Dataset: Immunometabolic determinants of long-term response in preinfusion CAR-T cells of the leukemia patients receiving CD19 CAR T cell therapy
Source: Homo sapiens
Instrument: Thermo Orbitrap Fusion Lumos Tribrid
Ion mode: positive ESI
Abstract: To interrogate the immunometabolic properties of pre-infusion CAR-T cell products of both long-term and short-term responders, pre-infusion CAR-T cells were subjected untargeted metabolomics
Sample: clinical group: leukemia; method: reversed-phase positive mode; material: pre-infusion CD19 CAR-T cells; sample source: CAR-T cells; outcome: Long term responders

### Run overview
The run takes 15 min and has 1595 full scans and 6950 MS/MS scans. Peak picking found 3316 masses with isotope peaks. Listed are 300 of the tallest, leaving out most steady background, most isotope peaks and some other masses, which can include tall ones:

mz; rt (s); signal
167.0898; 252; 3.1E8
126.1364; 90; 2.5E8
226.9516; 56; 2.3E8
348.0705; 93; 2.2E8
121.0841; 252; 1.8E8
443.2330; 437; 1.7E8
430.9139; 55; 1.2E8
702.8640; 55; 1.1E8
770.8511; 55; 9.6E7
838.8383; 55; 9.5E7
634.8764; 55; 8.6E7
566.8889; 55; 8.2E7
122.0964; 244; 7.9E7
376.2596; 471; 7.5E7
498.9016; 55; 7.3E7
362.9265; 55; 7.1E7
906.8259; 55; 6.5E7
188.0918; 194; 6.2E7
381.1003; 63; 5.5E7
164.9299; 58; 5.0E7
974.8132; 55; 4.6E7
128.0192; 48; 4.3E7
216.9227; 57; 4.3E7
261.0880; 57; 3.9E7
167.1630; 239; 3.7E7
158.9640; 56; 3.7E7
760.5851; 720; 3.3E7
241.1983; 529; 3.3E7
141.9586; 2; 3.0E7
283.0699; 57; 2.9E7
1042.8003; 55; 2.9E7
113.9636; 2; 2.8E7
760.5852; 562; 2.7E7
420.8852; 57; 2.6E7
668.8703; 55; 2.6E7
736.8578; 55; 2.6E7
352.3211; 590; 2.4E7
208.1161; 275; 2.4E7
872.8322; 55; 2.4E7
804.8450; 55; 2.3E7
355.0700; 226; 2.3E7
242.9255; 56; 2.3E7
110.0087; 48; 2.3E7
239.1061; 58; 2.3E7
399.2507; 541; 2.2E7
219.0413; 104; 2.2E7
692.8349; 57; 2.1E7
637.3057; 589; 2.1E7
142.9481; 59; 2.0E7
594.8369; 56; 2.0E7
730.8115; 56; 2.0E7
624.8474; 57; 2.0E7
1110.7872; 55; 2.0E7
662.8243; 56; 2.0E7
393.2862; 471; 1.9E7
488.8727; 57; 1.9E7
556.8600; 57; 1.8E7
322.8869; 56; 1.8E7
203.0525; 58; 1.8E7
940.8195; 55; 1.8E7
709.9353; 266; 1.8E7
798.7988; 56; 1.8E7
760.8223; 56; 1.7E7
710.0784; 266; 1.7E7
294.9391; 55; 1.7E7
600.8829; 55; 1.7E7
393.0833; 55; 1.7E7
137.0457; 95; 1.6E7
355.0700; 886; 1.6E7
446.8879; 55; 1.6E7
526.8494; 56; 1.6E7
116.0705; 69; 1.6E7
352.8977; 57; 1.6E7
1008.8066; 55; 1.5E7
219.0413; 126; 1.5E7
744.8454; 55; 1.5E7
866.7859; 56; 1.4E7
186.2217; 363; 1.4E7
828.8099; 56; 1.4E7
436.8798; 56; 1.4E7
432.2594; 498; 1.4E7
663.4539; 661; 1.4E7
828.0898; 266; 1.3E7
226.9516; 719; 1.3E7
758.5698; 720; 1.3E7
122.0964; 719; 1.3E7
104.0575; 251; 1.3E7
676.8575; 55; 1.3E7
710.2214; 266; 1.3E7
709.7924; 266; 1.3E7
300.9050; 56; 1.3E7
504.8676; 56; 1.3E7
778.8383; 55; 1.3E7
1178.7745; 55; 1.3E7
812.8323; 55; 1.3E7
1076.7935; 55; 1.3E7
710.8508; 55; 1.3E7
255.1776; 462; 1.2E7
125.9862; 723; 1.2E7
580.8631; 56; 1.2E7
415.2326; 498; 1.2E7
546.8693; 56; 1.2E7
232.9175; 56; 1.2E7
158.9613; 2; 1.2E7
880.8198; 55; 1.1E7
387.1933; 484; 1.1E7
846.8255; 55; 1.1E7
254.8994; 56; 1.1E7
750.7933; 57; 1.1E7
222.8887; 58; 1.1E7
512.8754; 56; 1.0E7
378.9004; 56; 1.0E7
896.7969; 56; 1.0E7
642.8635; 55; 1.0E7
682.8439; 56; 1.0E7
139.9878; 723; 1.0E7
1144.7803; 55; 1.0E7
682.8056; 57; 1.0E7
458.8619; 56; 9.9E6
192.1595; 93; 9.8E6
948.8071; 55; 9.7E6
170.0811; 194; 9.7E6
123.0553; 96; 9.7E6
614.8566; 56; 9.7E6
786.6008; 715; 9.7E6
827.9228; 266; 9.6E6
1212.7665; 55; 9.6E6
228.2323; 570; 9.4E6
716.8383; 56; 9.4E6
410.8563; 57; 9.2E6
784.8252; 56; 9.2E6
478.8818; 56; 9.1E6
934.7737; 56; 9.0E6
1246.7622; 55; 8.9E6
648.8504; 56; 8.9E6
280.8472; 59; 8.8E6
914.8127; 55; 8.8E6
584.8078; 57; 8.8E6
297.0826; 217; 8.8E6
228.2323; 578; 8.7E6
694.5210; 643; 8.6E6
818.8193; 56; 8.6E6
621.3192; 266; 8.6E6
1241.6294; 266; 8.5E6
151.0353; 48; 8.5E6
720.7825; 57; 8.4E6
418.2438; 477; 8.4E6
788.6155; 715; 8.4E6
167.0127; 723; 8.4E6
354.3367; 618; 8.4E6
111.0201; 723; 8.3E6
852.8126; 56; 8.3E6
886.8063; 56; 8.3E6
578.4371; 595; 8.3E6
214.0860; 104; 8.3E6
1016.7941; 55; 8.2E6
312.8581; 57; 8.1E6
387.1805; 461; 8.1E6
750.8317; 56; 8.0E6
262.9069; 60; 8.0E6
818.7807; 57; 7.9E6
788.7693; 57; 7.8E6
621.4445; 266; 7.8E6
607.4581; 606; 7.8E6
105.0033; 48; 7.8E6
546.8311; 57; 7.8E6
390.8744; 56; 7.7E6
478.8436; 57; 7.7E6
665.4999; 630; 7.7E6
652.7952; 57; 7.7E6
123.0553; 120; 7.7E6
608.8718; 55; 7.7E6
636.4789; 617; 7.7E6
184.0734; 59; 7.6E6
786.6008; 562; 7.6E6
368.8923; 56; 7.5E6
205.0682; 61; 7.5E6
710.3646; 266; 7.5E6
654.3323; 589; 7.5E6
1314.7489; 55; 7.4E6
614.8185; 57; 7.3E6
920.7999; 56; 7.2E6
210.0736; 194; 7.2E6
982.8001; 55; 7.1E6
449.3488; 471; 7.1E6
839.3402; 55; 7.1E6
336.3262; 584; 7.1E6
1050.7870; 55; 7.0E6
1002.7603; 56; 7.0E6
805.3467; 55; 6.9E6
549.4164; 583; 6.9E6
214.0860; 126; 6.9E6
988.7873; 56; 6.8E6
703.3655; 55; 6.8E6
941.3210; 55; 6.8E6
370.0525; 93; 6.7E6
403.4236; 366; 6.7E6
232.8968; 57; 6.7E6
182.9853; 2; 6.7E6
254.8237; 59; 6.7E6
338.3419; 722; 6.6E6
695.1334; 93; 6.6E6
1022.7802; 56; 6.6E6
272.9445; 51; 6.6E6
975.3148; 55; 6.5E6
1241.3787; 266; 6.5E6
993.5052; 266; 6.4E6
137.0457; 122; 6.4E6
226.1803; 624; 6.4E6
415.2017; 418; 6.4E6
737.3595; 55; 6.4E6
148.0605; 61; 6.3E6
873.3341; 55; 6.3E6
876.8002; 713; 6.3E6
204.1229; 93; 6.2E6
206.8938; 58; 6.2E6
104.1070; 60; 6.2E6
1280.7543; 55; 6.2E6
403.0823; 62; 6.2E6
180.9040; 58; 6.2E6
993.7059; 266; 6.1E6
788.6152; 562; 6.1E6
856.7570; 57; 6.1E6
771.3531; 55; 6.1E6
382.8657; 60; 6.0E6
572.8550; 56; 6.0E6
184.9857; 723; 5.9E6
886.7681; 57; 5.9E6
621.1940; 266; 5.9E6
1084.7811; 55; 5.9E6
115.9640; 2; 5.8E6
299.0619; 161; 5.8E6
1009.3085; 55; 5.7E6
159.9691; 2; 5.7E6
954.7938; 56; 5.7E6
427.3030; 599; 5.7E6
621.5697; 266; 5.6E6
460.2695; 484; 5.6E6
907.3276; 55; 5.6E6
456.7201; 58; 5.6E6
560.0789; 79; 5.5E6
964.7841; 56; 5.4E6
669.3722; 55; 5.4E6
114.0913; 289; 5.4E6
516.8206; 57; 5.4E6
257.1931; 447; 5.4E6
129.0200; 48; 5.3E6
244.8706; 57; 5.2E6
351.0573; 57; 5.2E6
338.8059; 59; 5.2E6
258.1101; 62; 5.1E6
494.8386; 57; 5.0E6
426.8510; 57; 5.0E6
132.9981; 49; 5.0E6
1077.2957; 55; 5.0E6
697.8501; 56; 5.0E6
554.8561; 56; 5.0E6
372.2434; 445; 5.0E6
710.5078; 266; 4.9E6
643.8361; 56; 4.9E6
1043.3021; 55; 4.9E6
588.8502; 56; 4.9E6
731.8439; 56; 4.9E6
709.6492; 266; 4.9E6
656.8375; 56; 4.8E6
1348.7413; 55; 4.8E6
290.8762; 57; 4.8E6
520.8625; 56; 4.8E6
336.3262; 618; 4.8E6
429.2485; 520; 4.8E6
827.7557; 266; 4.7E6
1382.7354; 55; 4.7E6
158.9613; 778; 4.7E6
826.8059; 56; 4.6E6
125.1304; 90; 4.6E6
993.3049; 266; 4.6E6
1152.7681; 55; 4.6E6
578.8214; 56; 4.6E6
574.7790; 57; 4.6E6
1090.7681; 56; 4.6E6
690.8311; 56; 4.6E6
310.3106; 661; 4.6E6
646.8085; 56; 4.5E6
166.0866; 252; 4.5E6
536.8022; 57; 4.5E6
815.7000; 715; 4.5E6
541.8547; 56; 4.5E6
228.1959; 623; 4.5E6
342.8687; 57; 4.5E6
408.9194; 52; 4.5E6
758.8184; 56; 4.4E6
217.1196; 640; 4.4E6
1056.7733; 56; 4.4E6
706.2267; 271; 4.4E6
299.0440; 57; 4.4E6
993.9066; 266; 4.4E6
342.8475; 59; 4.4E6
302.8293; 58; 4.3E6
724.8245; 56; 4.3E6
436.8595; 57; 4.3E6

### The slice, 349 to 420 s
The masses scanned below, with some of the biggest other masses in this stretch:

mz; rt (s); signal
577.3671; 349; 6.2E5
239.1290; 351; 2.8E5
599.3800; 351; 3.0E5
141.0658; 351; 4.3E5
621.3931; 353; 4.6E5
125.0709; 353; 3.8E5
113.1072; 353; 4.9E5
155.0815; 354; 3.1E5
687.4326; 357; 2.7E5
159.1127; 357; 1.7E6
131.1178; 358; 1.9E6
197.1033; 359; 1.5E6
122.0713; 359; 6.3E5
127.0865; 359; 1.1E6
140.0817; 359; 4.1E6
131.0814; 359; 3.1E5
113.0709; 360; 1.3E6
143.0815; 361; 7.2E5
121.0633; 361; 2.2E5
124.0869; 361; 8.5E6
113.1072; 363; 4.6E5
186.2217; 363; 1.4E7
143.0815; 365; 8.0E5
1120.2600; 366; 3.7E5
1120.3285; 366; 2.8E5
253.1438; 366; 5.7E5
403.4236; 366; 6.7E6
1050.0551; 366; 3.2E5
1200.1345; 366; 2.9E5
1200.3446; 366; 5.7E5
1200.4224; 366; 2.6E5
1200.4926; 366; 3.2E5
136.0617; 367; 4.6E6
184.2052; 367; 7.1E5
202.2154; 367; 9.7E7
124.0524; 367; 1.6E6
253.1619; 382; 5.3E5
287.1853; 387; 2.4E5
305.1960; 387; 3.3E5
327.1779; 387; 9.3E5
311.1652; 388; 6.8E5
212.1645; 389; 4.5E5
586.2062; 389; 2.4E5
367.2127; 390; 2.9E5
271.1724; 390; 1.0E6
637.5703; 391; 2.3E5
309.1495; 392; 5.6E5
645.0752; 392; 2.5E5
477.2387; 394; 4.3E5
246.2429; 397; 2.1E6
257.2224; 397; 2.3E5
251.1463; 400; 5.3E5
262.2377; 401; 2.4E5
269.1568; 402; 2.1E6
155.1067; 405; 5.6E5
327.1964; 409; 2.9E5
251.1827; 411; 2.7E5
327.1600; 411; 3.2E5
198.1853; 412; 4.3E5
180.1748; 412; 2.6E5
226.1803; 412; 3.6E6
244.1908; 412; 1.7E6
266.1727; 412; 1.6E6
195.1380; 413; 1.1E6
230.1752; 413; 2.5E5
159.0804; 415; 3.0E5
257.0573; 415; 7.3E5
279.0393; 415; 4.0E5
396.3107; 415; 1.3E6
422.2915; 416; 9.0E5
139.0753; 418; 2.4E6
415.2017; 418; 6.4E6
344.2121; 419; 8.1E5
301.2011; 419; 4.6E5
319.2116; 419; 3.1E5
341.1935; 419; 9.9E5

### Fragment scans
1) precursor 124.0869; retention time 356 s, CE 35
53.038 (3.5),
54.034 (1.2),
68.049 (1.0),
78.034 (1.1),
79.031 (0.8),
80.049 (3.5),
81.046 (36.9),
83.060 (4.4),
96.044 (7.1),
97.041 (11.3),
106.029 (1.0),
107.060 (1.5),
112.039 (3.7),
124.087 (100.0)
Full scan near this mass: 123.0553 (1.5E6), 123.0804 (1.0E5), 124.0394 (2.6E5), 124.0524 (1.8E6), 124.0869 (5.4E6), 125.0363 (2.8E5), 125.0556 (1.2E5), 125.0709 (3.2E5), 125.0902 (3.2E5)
C6H10N3+; most likely C6H9N3 as [M+H]+. No structure assigned.

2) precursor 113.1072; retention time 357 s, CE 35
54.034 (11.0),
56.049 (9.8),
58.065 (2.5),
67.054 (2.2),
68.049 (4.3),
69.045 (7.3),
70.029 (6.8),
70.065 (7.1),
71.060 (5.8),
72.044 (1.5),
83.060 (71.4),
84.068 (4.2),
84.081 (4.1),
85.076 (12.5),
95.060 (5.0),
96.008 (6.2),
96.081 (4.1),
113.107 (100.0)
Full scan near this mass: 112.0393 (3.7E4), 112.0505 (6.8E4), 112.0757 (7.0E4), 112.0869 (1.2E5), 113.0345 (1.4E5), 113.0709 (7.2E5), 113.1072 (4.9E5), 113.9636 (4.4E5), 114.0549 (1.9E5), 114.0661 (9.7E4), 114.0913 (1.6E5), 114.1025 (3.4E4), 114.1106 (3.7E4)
[M+H]+ of C6H12N2; a weak lead is 1,4-Diazabicyclo[2.2.2]octane, C1CN2CCN1CC2 or something close to it. The spectrum may be mixed.
Ranked candidates for C6H12N2 [M+H]+:
1,4-Diazabicyclo[2.2.2]octane, C1CN2CCN1CC2 0.19
none of these 0.81
Peak formulas, by exact mass:
113.107 C6H13N2+ precursor
96.081 C6H10N+ (NH3 lost)
85.076 C4H9N2+ (C2H4 lost)
84.081 C5H10N+ (CH3N lost)
83.060 C4H7N2+ (C2H6 lost)
71.060 C3H7N2+ (C3H6 lost)
70.065 C4H8N+ (C2H5N lost)
69.045 C3H5N2+ (C3H8 lost)
68.049 C4H6N+ (C2H7N lost)
56.049 C3H6N+ (C3H7N lost)
54.034 C3H4N+ (C3H9N lost)

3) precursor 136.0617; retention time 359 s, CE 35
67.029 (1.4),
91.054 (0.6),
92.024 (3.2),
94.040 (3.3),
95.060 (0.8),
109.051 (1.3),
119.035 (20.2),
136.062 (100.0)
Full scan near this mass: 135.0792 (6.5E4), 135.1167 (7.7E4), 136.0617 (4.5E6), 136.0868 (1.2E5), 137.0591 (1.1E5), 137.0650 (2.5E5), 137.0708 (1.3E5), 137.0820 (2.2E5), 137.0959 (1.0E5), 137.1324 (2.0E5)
[M+H]+ of Adenine (C5H5N5); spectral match. c12ncnc(N)c1nc[nH]2.
Peak formulas, by exact mass:
136.062 C5H6N5+ precursor
119.035 C5H3N4+ (NH3 lost)
109.051 C4H5N4+ (HCN lost)
94.040 C4H4N3+ (CH2N2 lost)
92.024 C4H2N3+ (CH4N2 lost)
67.029 C3H3N2+ (C2H3N3 lost)

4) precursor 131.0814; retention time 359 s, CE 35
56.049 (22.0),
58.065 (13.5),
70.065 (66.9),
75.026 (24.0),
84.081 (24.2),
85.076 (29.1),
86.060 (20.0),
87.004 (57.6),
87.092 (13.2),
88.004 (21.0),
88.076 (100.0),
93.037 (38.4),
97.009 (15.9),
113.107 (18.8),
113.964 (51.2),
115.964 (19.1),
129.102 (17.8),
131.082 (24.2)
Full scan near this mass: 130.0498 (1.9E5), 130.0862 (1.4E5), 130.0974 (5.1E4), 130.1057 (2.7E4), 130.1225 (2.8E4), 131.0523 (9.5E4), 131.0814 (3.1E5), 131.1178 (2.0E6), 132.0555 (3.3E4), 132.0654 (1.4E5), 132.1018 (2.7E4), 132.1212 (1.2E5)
C5H11N2O2+; most likely C5H10N2O2 as [M+H]+. No structure assigned.
Peak formulas, by exact mass:
131.082 C5H11N2O2+ precursor
88.076 C4H10NO+ (HNCO lost)
87.092 C4H11N2+ (CO2 lost)
86.060 C4H8NO+ (CH3NO lost)
85.076 C4H9N2+ (CH2O2 lost)
70.065 C4H8N+ (CH3NO2 lost)
58.065 C3H8N+ (C2H3NO2 lost)
56.049 C3H6N+ (C2H5NO2 lost)

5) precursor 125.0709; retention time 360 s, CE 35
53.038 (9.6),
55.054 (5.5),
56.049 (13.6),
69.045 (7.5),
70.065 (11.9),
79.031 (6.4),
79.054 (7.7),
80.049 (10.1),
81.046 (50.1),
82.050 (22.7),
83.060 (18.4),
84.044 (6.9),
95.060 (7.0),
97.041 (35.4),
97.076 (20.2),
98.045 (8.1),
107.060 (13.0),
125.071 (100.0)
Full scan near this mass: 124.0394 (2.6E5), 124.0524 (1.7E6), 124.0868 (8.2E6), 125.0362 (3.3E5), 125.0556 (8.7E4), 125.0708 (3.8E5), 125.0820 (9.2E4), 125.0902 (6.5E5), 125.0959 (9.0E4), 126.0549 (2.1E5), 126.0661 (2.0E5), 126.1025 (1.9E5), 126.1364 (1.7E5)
The ion is C6H9N2O+. The spectrum may be mixed.

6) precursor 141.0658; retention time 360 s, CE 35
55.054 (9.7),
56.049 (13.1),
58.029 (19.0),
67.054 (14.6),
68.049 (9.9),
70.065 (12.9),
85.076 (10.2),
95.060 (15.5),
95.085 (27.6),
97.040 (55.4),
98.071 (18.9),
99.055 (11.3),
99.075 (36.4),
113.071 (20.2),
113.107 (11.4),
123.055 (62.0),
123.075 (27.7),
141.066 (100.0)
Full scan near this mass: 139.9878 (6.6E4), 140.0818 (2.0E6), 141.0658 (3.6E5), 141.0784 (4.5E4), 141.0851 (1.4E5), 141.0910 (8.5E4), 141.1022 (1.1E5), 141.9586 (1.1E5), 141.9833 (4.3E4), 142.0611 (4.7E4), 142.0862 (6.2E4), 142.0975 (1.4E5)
The ion is C6H9N2O2+.
Peak formulas, by exact mass:
141.066 C6H9N2O2+ precursor
123.055 C6H7N2O+ (H2O lost)
113.071 C5H9N2O+ (CO lost)
99.055 C4H7N2O+ (C2H2O lost)
97.040 C4H5N2O+ (C2H4O lost)
95.060 C5H7N2+ (CH2O2 lost)
85.076 C4H9N2+ (C2O2 lost)
70.065 C4H8N+ (C2HNO2 lost)
68.049 C4H6N+ (C2H3NO2 lost)
67.054 C5H7+ (CH2N2O2 lost)
58.029 C2H4NO+ (C4H5NO lost)
56.049 C3H6N+ (C3H3NO2 lost)
55.054 C4H7+ (C2H2N2O2 lost)

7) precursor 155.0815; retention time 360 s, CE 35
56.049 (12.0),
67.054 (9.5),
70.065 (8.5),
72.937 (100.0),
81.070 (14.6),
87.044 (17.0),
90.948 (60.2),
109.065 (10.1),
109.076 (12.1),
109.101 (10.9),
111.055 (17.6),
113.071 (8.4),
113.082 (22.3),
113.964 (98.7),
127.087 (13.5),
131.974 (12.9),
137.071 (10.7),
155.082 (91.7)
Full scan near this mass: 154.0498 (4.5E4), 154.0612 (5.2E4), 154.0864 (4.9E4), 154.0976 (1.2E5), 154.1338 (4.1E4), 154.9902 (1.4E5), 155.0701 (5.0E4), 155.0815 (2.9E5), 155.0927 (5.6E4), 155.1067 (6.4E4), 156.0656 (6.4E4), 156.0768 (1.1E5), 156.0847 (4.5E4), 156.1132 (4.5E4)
The ion is C7H11N2O2+. May be an in-source fragment. Some main peaks are unassigned, so the spectrum may be mixed. The spectrum may be mixed.

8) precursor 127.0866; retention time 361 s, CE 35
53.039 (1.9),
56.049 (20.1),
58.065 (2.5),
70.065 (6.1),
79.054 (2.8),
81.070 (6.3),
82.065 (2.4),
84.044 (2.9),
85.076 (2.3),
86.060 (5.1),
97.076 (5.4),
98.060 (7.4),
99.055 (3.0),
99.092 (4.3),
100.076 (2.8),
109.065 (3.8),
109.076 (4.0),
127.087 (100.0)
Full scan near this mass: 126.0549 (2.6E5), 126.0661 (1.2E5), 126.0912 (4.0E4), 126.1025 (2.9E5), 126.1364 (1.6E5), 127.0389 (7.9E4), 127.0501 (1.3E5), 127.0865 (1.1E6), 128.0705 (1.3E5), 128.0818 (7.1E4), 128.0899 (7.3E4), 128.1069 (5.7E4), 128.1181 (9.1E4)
The ion is C6H11N2O+.
Peak formulas, by exact mass:
127.087 C6H11N2O+ precursor
109.076 C6H9N2+ (H2O lost)
100.076 C5H10NO+ (HCN lost)
99.092 C5H11N2+ (CO lost)
99.055 C4H7N2O+ (C2H4 lost)
98.060 C5H8NO+ (CH3N lost)
97.076 C5H9N2+ (CH2O lost)
86.060 C4H8NO+ (C2H3N lost)
85.076 C4H9N2+ (C2H2O lost)
84.044 C4H6NO+ (C2H5N lost)
82.065 C5H8N+ (CH3NO lost)
70.065 C4H8N+ (C2H3NO lost)
58.065 C3H8N+ (C3H3NO lost)
56.049 C3H6N+ (C3H5NO lost)
53.039 C4H5+ (C2H6N2O lost)

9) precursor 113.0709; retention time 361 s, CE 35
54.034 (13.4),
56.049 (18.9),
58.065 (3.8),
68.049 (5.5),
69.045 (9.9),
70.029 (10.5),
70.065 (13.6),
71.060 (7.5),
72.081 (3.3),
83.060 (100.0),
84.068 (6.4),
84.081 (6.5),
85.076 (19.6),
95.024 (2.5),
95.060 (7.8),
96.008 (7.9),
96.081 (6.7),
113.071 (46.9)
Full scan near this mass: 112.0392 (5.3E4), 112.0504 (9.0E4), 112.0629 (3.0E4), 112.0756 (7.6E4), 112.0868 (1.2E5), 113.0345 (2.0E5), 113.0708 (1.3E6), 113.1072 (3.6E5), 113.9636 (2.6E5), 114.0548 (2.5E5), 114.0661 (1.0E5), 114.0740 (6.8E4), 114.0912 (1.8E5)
The ion is C5H9N2O+.
Peak formulas, by exact mass:
113.071 C5H9N2O+ precursor
95.060 C5H7N2+ (H2O lost)
85.076 C4H9N2+ (CO lost)
83.060 C4H7N2+ (CH2O lost)
71.060 C3H7N2+ (C2H2O lost)
70.065 C4H8N+ (HNCO lost)
70.029 C3H4NO+ (C2H5N lost)
69.045 C3H5N2+ (C2H4O lost)
68.049 C4H6N+ (CH3NO lost)
56.049 C3H6N+ (C2H3NO lost)
54.034 C3H4N+ (C2H5NO lost)

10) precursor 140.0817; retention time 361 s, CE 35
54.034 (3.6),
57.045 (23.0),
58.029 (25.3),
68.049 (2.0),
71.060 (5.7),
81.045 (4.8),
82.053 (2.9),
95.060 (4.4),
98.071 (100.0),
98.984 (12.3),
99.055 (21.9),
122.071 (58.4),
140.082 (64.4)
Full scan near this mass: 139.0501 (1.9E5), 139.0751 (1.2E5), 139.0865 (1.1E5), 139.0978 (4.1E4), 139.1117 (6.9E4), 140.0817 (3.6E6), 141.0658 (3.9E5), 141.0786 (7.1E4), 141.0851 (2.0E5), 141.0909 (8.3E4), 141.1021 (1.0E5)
The ion is C6H10N3O+. Class: Organonitrogen compounds.
Peak formulas, by exact mass:
140.082 C6H10N3O+ precursor
122.071 C6H8N3+ (H2O lost)
99.055 C4H7N2O+ (C2H3N lost)
98.071 C4H8N3+ (C2H2O lost)
95.060 C5H7N2+ (CH3NO lost)
81.045 C4H5N2+ (C2H5NO lost)
71.060 C3H7N2+ (C3H3NO lost)
58.029 C2H4NO+ (C4H6N2 lost)
57.045 C2H5N2+ (C4H5NO lost)

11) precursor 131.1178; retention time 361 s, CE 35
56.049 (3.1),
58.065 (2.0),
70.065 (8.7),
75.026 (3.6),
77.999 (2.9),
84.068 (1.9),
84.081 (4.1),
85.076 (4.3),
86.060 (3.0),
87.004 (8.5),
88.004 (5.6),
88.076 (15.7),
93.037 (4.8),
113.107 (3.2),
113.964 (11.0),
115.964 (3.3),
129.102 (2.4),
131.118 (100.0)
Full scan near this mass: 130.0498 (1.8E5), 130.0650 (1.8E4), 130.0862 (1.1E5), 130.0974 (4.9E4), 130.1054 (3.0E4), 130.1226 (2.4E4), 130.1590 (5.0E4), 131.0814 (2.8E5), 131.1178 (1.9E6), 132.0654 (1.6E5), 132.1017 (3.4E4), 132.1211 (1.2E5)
The ion is C6H15N2O+. Class: Diazinanes. May be an in-source fragment.
Peak formulas, by exact mass:
131.118 C6H15N2O+ precursor
113.107 C6H13N2+ (H2O lost)
88.076 C4H10NO+ (C2H5N lost)
86.060 C4H8NO+ (C2H7N lost)
85.076 C4H9N2+ (C2H6O lost)
84.081 C5H10N+ (CH5NO lost)
70.065 C4H8N+ (C2H7NO lost)
58.065 C3H8N+ (C3H7NO lost)
56.049 C3H6N+ (C3H9NO lost)

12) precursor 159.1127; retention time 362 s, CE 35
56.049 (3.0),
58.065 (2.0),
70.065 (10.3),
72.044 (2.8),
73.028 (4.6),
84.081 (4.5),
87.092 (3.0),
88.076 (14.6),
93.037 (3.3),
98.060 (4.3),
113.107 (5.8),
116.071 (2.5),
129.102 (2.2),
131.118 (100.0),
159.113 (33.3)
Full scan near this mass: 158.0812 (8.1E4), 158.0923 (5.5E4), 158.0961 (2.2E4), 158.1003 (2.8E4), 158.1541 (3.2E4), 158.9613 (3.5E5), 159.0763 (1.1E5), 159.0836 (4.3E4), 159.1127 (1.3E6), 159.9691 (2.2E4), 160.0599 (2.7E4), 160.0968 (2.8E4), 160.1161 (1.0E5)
The ion is C7H15N2O2+. Class: Diazinanes.
Peak formulas, by exact mass:
159.113 C7H15N2O2+ precursor
131.118 C6H15N2O+ (CO lost)
113.107 C6H13N2+ (CH2O2 lost)
98.060 C5H8NO+ (C2H7NO lost)
88.076 C4H10NO+ (C3H5NO lost)
84.081 C5H10N+ (C2H5NO2 lost)
73.028 C3H5O2+ (C4H10N2 lost)
70.065 C4H8N+ (C3H7NO2 lost)

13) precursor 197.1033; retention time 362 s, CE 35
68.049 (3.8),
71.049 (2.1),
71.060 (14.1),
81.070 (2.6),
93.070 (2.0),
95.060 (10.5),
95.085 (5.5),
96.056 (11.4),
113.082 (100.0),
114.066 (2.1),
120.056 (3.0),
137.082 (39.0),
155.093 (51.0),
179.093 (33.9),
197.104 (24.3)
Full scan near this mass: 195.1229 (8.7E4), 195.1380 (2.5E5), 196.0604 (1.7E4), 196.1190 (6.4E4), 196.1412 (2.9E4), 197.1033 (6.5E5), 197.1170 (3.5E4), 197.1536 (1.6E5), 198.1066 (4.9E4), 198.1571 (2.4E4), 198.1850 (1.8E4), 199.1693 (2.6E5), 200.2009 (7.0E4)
C8H13N4O2+; most likely C8H12N4O2 as [M+H]+. No structure assigned.
Peak formulas, by exact mass:
197.104 C8H13N4O2+ precursor
179.093 C8H11N4O+ (H2O lost)
155.093 C6H11N4O+ (C2H2O lost)
137.082 C6H9N4+ (C2H4O2 lost)
113.082 C4H9N4+ (C4H4O2 lost)
96.056 C4H6N3+ (C4H7NO2 lost)
95.060 C5H7N2+ (C3H6N2O2 lost)
71.060 C3H7N2+ (C5H6N2O2 lost)

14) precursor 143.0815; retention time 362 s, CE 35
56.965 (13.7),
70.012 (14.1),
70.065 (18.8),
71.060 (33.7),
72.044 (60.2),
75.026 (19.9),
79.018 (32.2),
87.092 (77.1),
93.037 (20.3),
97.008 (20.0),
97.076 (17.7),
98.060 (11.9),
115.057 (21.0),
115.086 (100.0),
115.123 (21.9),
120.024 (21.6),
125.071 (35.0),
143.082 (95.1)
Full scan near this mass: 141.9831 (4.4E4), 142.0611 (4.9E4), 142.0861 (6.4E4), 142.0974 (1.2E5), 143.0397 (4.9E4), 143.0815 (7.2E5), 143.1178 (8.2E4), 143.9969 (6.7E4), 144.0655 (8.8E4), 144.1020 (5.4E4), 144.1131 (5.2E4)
The ion is C6H11N2O2+.
Peak formulas, by exact mass:
143.082 C6H11N2O2+ precursor
125.071 C6H9N2O+ (H2O lost)
115.086 C5H11N2O+ (CO lost)
98.060 C5H8NO+ (CH3NO lost)
97.076 C5H9N2+ (CH2O2 lost)
87.092 C4H11N2+ (C2O2 lost)
79.018 C5H3O+
72.044 C3H6NO+ (C3H5NO lost)
71.060 C3H7N2+ (C3H4O2 lost)
70.065 C4H8N+ (C2H3NO2 lost)

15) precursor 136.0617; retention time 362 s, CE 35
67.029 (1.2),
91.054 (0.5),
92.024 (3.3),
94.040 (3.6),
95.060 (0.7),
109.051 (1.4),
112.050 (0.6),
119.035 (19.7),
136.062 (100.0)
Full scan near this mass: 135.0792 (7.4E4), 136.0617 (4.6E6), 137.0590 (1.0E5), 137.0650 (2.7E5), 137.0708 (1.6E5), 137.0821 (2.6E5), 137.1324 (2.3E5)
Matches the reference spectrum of Adenine. Formula C5H5N5, ion [M+H]+, structure Nc1ncnc2[nH]cnc12.
Peak formulas, by exact mass:
136.062 C5H6N5+ precursor
119.035 C5H3N4+ (NH3 lost)
109.051 C4H5N4+ (HCN lost)
94.040 C4H4N3+ (CH2N2 lost)
92.024 C4H2N3+ (CH4N2 lost)
67.029 C3H3N2+ (C2H3N3 lost)

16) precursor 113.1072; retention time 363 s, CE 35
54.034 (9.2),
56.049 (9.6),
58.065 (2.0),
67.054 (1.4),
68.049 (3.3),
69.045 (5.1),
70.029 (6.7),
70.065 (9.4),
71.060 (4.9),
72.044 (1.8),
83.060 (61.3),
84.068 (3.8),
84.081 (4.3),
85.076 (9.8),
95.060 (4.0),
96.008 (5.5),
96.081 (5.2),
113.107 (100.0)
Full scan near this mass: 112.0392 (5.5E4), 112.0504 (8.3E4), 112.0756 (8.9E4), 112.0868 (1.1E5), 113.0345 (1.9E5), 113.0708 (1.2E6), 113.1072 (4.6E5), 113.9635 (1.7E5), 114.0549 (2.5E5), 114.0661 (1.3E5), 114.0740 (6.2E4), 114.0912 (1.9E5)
C6H13N2+; most likely C6H12N2 as [M+H]+. No structure assigned.
Peak formulas, by exact mass:
113.107 C6H13N2+ precursor
96.081 C6H10N+ (NH3 lost)
85.076 C4H9N2+ (C2H4 lost)
84.081 C5H10N+ (CH3N lost)
83.060 C4H7N2+ (C2H6 lost)
71.060 C3H7N2+ (C3H6 lost)
70.065 C4H8N+ (C2H5N lost)
69.045 C3H5N2+ (C3H8 lost)
68.049 C4H6N+ (C2H7N lost)
56.049 C3H6N+ (C3H7N lost)
54.034 C3H4N+ (C3H9N lost)

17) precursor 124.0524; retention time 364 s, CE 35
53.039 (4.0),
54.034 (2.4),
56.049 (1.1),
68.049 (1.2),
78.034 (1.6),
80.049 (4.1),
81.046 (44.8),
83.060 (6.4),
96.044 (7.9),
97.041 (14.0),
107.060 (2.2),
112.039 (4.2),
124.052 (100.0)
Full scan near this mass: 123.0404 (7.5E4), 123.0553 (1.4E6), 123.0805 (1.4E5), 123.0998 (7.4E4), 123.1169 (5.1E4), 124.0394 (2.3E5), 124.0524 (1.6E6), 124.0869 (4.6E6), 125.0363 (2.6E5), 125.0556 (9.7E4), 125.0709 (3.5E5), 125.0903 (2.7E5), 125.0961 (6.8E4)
The ion is C5H11KN+. Another ion of the same compound would help confirm this. The spectrum may be mixed.

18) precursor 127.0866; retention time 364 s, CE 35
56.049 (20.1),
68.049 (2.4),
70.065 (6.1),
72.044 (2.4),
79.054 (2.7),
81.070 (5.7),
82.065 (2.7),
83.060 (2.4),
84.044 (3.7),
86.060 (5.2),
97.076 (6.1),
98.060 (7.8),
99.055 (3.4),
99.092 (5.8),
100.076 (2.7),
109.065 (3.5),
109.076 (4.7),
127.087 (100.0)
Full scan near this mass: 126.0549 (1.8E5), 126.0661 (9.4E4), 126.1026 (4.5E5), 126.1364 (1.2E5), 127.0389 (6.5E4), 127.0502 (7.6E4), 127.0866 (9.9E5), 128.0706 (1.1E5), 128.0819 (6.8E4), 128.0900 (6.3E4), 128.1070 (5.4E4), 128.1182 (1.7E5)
The ion is C6H11N2O+.
Peak formulas, by exact mass:
127.087 C6H11N2O+ precursor
109.076 C6H9N2+ (H2O lost)
100.076 C5H10NO+ (HCN lost)
99.092 C5H11N2+ (CO lost)
99.055 C4H7N2O+ (C2H4 lost)
98.060 C5H8NO+ (CH3N lost)
97.076 C5H9N2+ (CH2O lost)
86.060 C4H8NO+ (C2H3N lost)
84.044 C4H6NO+ (C2H5N lost)
83.060 C4H7N2+ (C2H4O lost)
82.065 C5H8N+ (CH3NO lost)
72.044 C3H6NO+ (C3H5N lost)
70.065 C4H8N+ (C2H3NO lost)
68.049 C4H6N+ (C2H5NO lost)
56.049 C3H6N+ (C3H5NO lost)

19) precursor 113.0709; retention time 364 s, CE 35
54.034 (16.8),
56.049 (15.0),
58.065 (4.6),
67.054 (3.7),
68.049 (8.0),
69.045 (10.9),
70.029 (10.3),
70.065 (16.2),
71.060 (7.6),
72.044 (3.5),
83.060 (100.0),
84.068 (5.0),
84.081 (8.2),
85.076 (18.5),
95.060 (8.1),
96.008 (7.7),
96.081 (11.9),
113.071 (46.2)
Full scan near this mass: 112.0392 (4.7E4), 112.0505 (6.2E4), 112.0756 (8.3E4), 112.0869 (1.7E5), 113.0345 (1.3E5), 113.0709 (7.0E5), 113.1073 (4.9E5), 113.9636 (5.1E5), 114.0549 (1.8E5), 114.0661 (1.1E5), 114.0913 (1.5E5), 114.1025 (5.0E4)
C5H9N2O+; most likely C5H8N2O as [M+H]+. No structure assigned. The spectrum may be mixed.
Peak formulas, by exact mass:
113.071 C5H9N2O+ precursor
95.060 C5H7N2+ (H2O lost)
85.076 C4H9N2+ (CO lost)
83.060 C4H7N2+ (CH2O lost)
71.060 C3H7N2+ (C2H2O lost)
70.065 C4H8N+ (HNCO lost)
70.029 C3H4NO+ (C2H5N lost)
69.045 C3H5N2+ (C2H4O lost)
68.049 C4H6N+ (CH3NO lost)
58.065 C3H8N+ (C2HNO lost)
56.049 C3H6N+ (C2H3NO lost)
54.034 C3H4N+ (C2H5NO lost)

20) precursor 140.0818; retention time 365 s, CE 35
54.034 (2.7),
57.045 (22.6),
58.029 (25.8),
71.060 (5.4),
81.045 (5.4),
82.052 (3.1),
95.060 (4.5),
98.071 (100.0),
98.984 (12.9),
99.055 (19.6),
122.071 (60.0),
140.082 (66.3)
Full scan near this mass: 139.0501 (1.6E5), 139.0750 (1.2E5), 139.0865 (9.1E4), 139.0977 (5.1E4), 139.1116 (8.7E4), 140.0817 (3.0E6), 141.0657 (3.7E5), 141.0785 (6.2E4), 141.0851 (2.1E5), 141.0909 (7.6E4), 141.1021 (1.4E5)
The ion is C6H10N3O+. Class: Organonitrogen compounds.
Peak formulas, by exact mass:
140.082 C6H10N3O+ precursor
122.071 C6H8N3+ (H2O lost)
99.055 C4H7N2O+ (C2H3N lost)
98.071 C4H8N3+ (C2H2O lost)
95.060 C5H7N2+ (CH3NO lost)
81.045 C4H5N2+ (C2H5NO lost)
71.060 C3H7N2+ (C3H3NO lost)
58.029 C2H4NO+ (C4H6N2 lost)
57.045 C2H5N2+ (C4H5NO lost)

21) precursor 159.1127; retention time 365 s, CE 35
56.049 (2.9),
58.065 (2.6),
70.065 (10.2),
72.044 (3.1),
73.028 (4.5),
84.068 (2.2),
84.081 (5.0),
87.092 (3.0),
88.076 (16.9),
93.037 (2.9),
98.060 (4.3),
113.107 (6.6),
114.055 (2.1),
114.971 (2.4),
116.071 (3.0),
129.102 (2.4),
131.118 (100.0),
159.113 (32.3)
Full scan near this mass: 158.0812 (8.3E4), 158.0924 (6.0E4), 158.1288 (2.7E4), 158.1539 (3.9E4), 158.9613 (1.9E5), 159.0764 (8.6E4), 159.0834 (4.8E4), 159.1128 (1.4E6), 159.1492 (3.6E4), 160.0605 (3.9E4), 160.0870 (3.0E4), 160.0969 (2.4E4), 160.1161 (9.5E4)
The ion is C7H15N2O2+. Class: Diazinanes.
Peak formulas, by exact mass:
159.113 C7H15N2O2+ precursor
131.118 C6H15N2O+ (CO lost)
113.107 C6H13N2+ (CH2O2 lost)
98.060 C5H8NO+ (C2H7NO lost)
88.076 C4H10NO+ (C3H5NO lost)
84.081 C5H10N+ (C2H5NO2 lost)
73.028 C3H5O2+ (C4H10N2 lost)
70.065 C4H8N+ (C3H7NO2 lost)

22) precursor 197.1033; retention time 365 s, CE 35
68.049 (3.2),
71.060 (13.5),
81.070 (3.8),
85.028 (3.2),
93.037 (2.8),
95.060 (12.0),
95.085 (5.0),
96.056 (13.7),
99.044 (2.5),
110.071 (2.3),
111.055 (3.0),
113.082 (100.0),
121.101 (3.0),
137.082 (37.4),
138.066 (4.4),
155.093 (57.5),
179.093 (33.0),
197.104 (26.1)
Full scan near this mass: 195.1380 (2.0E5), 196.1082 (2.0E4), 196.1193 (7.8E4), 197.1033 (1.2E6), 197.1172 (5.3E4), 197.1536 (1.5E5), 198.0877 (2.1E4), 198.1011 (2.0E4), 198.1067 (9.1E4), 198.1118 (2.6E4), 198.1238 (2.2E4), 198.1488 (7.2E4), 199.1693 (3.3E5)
C8H13N4O2+; most likely C8H12N4O2 as [M+H]+. No structure assigned.
Peak formulas, by exact mass:
197.104 C8H13N4O2+ precursor
179.093 C8H11N4O+ (H2O lost)
155.093 C6H11N4O+ (C2H2O lost)
138.066 C6H8N3O+ (C2H5NO lost)
137.082 C6H9N4+ (C2H4O2 lost)
113.082 C4H9N4+ (C4H4O2 lost)
96.056 C4H6N3+ (C4H7NO2 lost)
95.060 C5H7N2+ (C3H6N2O2 lost)
71.060 C3H7N2+ (C5H6N2O2 lost)

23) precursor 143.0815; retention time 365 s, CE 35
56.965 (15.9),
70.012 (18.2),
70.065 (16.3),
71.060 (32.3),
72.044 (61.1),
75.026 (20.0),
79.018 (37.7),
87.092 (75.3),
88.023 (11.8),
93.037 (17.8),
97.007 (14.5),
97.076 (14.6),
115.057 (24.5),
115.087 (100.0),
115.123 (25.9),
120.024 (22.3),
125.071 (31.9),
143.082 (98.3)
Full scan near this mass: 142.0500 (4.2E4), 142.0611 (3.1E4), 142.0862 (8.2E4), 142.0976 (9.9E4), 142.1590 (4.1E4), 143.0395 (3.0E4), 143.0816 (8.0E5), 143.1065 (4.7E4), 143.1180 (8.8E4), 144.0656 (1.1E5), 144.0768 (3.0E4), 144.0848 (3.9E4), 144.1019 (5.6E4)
The ion is C6H11N2O2+.
Peak formulas, by exact mass:
143.082 C6H11N2O2+ precursor
125.071 C6H9N2O+ (H2O lost)
115.087 C5H11N2O+ (CO lost)
97.076 C5H9N2+ (CH2O2 lost)
87.092 C4H11N2+ (C2O2 lost)
79.018 C5H3O+
72.044 C3H6NO+ (C3H5NO lost)
71.060 C3H7N2+ (C3H4O2 lost)
70.065 C4H8N+ (C2H3NO2 lost)

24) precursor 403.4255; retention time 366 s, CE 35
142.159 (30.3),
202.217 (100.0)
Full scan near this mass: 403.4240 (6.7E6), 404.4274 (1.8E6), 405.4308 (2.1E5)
Best ion formula, uncertain: C24H55N2O2+.
Peak formulas, by exact mass:
202.217 C12H28NO+
142.159 C9H20N+

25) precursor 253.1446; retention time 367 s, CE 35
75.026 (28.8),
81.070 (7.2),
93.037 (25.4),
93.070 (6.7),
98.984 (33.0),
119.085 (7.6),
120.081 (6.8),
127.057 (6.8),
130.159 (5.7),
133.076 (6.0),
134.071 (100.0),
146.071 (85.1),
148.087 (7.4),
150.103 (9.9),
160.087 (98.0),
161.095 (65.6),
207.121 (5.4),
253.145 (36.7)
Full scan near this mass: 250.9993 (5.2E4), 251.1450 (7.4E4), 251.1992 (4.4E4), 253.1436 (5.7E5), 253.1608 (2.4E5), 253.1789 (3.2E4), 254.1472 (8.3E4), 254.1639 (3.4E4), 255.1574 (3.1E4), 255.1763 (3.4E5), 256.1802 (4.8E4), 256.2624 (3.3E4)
Candidate ion formulas, none certain: C15H17N4+ 0.75. Top candidate: [M+H]+ of C15H16N4. Under C15H17N4+: fragment formulas: 160.087 C9H10N3+, 150.103 C8H12N3+, 148.087 C8H10N3+, 146.071 C8H8N3+, 134.071 C7H8N3+, 133.076 C8H9N2+, 120.081 C8H10N+, 119.085 C9H11+, 93.070 C7H9+, 81.070 C6H9+.

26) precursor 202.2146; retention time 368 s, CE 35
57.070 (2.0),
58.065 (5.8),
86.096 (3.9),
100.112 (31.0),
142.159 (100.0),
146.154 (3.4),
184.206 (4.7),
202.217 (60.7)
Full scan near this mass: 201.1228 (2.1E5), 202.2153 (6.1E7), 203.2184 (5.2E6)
Fragments with one fitting formula: 142.159 C9H20N+, 100.112 C6H14N+, 58.065 C3H8N+.

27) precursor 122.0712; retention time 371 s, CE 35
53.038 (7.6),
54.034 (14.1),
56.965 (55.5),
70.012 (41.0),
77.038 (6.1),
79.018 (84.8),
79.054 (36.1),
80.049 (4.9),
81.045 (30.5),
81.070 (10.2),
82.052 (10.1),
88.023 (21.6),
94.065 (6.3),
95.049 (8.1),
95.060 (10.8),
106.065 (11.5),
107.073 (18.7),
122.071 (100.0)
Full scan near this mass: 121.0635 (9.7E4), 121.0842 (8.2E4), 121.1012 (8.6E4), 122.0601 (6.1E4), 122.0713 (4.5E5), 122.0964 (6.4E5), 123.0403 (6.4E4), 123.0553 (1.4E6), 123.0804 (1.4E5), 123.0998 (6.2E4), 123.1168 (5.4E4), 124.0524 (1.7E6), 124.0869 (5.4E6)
The ion is C6H8N3+. A better scan would help confirm this. The spectrum may be mixed.

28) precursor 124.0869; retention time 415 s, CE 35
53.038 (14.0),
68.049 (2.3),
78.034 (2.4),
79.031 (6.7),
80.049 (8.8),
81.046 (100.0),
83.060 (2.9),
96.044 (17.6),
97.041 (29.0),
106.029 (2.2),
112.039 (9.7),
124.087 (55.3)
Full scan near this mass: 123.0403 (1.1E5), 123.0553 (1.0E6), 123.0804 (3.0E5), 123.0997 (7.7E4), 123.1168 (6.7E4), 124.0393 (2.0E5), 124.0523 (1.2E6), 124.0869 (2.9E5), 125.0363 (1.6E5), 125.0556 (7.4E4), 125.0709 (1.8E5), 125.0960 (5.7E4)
C6H10N3+; most likely C6H9N3 as [M+H]+. No structure assigned. The spectrum may be mixed.

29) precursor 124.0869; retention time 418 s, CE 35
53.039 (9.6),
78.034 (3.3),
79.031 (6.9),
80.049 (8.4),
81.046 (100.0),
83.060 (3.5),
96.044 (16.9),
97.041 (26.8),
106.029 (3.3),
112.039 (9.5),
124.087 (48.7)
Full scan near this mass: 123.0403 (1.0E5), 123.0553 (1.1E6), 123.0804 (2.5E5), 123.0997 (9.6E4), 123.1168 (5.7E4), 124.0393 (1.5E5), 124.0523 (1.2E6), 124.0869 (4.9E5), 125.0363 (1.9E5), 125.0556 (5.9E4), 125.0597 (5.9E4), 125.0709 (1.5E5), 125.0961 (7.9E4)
C6H10N3+; most likely C6H9N3 as [M+H]+. No structure assigned. The spectrum may be mixed.

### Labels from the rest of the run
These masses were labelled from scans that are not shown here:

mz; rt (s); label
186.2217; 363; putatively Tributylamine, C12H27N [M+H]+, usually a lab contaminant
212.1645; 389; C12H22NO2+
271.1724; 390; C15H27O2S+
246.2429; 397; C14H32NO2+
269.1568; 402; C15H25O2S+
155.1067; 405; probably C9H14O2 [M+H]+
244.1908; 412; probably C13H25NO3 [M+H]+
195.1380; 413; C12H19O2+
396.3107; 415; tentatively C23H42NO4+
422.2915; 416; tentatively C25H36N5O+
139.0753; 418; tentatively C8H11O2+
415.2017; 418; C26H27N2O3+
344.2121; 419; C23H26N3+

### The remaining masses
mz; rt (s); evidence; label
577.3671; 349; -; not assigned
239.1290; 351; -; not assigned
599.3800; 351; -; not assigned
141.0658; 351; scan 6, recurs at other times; C6H9N2O2+ (perhaps background, or a peak's tail)
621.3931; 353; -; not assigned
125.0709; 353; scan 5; probably C6H9N2O+ (the spectrum may be mixed)
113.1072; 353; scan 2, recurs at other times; tentatively 1,4-Diazabicyclo[2.2.2]octane or an isomer, C6H12N2 [M+H]+ (the spectrum may be mixed), usually a lab contaminant (perhaps background, or a peak's tail)
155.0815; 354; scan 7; probably C7H11N2O2+ (the spectrum may be mixed)
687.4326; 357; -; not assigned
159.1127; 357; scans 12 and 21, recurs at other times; C7H15N2O2+ (perhaps background, or a peak's tail)
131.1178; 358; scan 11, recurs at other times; C6H15N2O+ (perhaps background, or a peak's tail)
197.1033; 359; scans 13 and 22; probably C8H12N4O2 [M+H]+
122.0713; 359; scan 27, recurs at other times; probably C6H8N3+ (the spectrum may be mixed) (perhaps background, or a peak's tail)
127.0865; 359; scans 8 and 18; C6H11N2O+
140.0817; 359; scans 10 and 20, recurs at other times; C6H10N3O+ (perhaps background, or a peak's tail)
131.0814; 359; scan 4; probably C5H10N2O2 [M+H]+
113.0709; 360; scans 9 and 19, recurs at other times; probably C5H8N2O [M+H]+ (the spectrum may be mixed) (perhaps background, or a peak's tail)
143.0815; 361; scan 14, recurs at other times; C6H11N2O2+ (perhaps background, or a peak's tail)
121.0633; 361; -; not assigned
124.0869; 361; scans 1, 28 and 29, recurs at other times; probably C6H9N3 [M+H]+ (perhaps background, or a peak's tail)
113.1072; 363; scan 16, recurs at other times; probably C6H12N2 [M+H]+ (perhaps background, or a peak's tail)
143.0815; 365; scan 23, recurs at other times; C6H11N2O2+ (perhaps background, or a peak's tail)
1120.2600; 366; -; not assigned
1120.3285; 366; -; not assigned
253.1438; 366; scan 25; not assigned
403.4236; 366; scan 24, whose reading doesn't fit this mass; not assigned
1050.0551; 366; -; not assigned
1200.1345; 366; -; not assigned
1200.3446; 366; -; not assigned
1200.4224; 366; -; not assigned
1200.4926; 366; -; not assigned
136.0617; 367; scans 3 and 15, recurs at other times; putatively Adenine, C5H5N5 [M+H]+ (perhaps background, or a peak's tail)
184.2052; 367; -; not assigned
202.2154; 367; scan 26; not assigned
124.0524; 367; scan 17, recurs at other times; probably C5H11KN+ (the spectrum may be mixed) (perhaps background, or a peak's tail)
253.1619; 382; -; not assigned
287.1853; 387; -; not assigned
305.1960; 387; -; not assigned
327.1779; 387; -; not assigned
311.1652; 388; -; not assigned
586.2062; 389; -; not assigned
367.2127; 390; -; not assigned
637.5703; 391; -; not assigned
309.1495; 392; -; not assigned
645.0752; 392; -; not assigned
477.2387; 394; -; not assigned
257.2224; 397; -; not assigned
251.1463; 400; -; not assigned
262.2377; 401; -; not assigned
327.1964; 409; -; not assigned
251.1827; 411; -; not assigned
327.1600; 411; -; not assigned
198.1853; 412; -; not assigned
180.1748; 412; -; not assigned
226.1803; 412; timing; probably [M+H-H2O]+ of the molecule that gives 244.1908 (C13H25NO3)
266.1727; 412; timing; probably [M+Na]+ of the molecule that gives 244.1908 (C13H25NO3)
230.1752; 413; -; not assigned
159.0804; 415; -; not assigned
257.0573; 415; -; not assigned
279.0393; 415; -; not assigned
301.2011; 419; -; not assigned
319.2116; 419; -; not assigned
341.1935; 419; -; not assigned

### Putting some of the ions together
- At 412 s, 3 masses probably come from one molecule, C13H25NO3: 244.1908 [M+H]+, 266.1727 [M+Na]+ and 226.1803 [M+H-H2O]+.